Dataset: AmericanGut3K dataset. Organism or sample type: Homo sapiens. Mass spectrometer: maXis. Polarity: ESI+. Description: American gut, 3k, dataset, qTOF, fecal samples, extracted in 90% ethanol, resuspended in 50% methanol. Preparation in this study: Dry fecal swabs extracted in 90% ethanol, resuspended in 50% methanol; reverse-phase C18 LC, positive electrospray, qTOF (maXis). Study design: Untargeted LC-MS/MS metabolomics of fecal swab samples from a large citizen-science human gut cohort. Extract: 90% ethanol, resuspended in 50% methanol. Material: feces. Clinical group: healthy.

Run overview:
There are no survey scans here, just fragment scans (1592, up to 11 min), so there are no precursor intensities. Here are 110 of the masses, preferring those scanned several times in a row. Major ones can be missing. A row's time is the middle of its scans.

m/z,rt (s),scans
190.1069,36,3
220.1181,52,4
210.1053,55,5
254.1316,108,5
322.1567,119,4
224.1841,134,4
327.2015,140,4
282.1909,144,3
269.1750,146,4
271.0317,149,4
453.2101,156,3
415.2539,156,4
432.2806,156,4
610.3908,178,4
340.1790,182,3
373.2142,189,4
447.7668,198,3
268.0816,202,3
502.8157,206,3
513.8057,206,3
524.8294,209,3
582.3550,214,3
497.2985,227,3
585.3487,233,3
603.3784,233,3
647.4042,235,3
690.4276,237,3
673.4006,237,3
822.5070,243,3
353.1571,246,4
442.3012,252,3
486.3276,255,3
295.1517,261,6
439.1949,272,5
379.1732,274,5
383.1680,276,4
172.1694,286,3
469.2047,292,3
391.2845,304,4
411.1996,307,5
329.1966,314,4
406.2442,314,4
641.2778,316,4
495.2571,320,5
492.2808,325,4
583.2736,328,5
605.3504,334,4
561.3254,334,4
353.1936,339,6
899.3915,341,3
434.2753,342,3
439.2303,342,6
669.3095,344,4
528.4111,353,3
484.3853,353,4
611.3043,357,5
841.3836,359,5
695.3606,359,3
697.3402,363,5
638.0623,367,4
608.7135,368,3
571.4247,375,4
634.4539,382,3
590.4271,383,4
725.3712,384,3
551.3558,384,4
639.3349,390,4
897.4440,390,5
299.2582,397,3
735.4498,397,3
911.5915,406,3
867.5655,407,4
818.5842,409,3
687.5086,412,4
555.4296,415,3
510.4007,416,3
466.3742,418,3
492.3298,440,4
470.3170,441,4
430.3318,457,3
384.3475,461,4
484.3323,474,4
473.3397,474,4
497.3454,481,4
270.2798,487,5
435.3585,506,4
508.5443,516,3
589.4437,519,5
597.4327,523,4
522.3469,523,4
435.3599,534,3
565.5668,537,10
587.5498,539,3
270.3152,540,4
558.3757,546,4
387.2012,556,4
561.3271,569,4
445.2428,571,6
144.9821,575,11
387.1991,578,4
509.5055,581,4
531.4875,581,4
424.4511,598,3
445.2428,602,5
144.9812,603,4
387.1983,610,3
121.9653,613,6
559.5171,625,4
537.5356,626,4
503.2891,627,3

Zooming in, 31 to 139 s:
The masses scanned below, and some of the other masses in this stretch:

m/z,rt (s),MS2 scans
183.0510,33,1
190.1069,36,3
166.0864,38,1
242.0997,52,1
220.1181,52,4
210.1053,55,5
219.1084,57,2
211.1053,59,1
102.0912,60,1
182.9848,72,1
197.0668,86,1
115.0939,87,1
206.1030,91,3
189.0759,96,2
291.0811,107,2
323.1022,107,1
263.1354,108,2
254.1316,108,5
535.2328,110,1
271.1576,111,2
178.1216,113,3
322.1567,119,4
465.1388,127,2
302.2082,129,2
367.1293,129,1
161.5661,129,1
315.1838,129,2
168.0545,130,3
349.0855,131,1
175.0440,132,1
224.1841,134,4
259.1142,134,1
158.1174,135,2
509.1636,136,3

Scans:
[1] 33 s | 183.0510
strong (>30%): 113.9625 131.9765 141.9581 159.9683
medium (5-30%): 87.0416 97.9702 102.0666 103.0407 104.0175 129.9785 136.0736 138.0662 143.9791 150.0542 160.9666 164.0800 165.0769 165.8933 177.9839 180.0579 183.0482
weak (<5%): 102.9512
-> Reads as inorganic or metal-containing ion.

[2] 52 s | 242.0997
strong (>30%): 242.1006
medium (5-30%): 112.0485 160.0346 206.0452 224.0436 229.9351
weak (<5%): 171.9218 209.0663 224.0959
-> Composition C9H17NNaO5+; not identified further. This ion alone may not settle the call.

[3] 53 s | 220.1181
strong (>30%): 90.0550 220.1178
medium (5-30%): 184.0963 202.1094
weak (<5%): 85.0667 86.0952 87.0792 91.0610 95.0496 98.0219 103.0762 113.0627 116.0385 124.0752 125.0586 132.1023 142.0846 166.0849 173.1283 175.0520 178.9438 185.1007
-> Putatively pantothenic acid (C9H17NO5, [M+H]+): C(CNC(=O)C(O)C(C)(C)CO)C(=O)O. Belongs to Organic oxygen compounds / Organooxygen compounds.
Fragment ions:
- 220.1178: C9H18NO5+ (precursor)
- 184.0963: C9H14NO3+ loss of 2 H2O
- 166.0849: C9H12NO2+ loss of 3 H2O
- 124.0752: C7H10NO+
- 95.0496: C6H7O+
- 90.0550: C3H8NO2+ loss of C6H10O3
- 87.0792: C5H11O+ loss of C4H7NO4
- 86.0952: C5H12N+ loss of C4H6O5

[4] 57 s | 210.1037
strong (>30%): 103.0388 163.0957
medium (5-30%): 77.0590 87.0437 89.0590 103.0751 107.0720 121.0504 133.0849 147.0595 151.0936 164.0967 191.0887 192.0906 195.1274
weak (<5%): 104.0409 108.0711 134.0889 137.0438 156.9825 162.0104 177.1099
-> No confident formula. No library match.

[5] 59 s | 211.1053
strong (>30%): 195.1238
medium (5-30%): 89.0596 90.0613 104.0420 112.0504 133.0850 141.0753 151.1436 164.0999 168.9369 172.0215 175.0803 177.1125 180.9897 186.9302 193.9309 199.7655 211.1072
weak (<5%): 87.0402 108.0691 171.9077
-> Composition C8H16N2NaO3+; not identified further. This ion alone may not settle the call. Much of the strong signal is not assigned to this ion.

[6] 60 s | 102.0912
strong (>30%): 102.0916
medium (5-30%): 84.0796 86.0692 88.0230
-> Composition C5H12NO+; not identified further.
Fragment ions:
- 102.0916: C5H12NO+ (precursor)
- 84.0796: C5H10N+ loss of H2O

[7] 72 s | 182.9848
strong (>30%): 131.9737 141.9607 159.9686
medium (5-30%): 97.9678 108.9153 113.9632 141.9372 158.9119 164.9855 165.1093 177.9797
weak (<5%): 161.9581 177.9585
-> Reads as inorganic or metal-containing ion.

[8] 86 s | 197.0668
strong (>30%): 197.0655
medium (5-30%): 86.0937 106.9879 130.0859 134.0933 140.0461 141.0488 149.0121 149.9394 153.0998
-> Ion formula probably C7H9N4O3+.

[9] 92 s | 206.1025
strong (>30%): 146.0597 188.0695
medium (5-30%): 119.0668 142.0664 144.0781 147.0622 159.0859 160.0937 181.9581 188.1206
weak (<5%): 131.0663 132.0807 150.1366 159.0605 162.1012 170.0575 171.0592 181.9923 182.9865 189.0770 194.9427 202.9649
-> Ion formula probably C8H16NO5+. This ion alone may not settle the call.

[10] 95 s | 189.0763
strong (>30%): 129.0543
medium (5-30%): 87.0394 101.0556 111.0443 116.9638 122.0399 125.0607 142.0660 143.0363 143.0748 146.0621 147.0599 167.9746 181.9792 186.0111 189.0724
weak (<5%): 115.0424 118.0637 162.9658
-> C8H13O5+; most likely C8H12O5 as [M+H]+. No structure assigned.
Fragment ions:
- 129.0543: C6H9O3+ loss of C2H4O2
- 111.0443: C6H7O2+ loss of C2H6O3

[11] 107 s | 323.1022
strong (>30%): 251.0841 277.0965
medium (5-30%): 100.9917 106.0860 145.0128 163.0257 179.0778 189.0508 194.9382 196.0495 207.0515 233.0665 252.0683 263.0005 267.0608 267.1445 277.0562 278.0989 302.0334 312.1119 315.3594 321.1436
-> C18H15N2O4+; most likely C18H14N2O4 as [M+H]+. No structure assigned. This scan alone may not settle the call.
Fragment ions:
- 277.0965: C17H13N2O2+ loss of CH2O2
- 233.0665: C12H11NO4+•
- 207.0515: C10H9NO4+•
- 163.0257: C8H5NO3+•

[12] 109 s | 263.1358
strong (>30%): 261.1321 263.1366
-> Ion formula probably C12H20N2NaO3+. This ion alone may not settle the call.

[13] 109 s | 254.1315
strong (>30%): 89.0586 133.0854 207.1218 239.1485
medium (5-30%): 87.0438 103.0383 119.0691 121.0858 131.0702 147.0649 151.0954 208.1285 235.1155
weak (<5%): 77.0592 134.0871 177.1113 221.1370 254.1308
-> Small ions: 119.0691 C5H11O3+. No confident formula. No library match.

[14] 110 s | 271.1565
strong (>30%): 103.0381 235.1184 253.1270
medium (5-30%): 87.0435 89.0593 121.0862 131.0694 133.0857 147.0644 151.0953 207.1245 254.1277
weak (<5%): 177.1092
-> Small ions: 121.0862 C5H13O3+. No confident formula. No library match.

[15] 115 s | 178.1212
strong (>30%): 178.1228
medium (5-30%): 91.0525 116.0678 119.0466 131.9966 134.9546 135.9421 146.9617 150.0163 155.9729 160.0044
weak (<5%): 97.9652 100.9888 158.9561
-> Composition C11H16NO+; not identified further. This scan alone may not settle the call.

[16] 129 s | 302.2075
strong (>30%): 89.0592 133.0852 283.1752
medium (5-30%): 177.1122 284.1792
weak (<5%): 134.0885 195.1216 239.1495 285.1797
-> Probably not a sample metabolite as such: magnesium adduct ion, MgC16H31O2Na+.

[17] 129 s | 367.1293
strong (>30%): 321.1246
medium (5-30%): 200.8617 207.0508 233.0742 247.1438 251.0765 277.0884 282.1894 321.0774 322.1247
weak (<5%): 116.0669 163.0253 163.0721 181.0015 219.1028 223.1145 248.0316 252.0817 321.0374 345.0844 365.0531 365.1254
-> C20H19N2O5+; most likely C20H18N2O5 as [M+H]+. No structure assigned. This scan alone may not settle the call.
Fragment ions:
- 321.1246: C19H17N2O3+ loss of CH2O2

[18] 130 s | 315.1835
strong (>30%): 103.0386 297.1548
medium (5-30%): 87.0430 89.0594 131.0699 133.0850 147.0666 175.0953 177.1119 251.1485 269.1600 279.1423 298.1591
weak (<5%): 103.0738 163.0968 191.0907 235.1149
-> Probably not a sample metabolite as such: magnesium adduct ion, MgC15H31O3S+.

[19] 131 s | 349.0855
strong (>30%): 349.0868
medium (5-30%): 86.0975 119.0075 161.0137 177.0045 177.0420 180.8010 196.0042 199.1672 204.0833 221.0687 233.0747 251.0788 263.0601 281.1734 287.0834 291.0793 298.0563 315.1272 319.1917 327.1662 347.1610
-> Tentative formulas, best first: C16H17N2O5S+, score 0.13. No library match.

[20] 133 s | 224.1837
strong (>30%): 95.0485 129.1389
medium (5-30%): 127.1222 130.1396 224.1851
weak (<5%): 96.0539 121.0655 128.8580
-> Small ions: 129.1389 C7H17N2+, 127.1222 C7H15N2+. No confident formula. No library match.

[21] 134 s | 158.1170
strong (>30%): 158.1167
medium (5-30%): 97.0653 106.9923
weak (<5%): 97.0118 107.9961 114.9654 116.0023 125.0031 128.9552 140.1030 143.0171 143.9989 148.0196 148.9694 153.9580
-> Composition C8H16NO2+; not identified further. This scan alone may not settle the call.

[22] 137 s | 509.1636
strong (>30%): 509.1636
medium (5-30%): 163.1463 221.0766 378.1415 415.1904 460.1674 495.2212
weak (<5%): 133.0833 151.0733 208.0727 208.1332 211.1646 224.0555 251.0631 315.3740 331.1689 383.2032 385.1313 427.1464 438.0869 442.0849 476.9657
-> Ion formula probably C22H30NaO12+. This scan alone may not settle the call.

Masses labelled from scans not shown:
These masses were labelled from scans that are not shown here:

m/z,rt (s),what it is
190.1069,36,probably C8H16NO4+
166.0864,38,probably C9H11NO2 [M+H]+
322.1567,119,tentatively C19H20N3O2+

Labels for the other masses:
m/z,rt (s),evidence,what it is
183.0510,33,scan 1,probably an inorganic or metal-containing ion
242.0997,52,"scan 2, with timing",probably [M+Na]+ of the molecule that gives 220.1181 (putatively pantothenic acid)
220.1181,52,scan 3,"putatively pantothenic acid, C9H17NO5 [M+H]+"
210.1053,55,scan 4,not assigned
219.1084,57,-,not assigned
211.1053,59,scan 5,probably C8H16N2NaO3+ (the spectrum may be mixed)
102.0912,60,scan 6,C5H12NO+
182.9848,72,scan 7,probably an inorganic or metal-containing ion
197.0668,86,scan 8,tentatively C7H9N4O3+
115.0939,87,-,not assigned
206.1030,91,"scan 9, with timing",probably [M+NH4]+ of the molecule that gives 189.0759 (C8H12O5)
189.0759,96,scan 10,probably C8H12O5 [M+H]+
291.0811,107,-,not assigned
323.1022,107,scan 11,probably C18H14N2O4 [M+H]+
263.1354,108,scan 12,tentatively C12H20N2NaO3+
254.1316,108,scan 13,not assigned
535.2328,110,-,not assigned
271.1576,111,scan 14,not assigned
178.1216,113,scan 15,probably C11H16NO+
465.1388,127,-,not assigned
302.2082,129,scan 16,probably a magnesium adduct ion
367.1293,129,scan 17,probably C20H18N2O5 [M+H]+
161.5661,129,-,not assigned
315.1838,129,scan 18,probably a magnesium adduct ion
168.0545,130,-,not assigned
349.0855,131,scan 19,not assigned
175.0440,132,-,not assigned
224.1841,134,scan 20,not assigned
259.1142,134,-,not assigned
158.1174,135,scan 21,probably C8H16NO2+
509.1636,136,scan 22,tentatively C22H30NaO12+

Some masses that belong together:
- At 52 s, 2 masses probably come from one molecule, putatively pantothenic acid (C9H17NO5): 220.1181 [M+H]+ and 242.0997 [M+Na]+.
- At 96 s, 2 masses probably come from one molecule, C8H12O5: 189.0759 [M+H]+ and 206.1030 [M+NH4]+.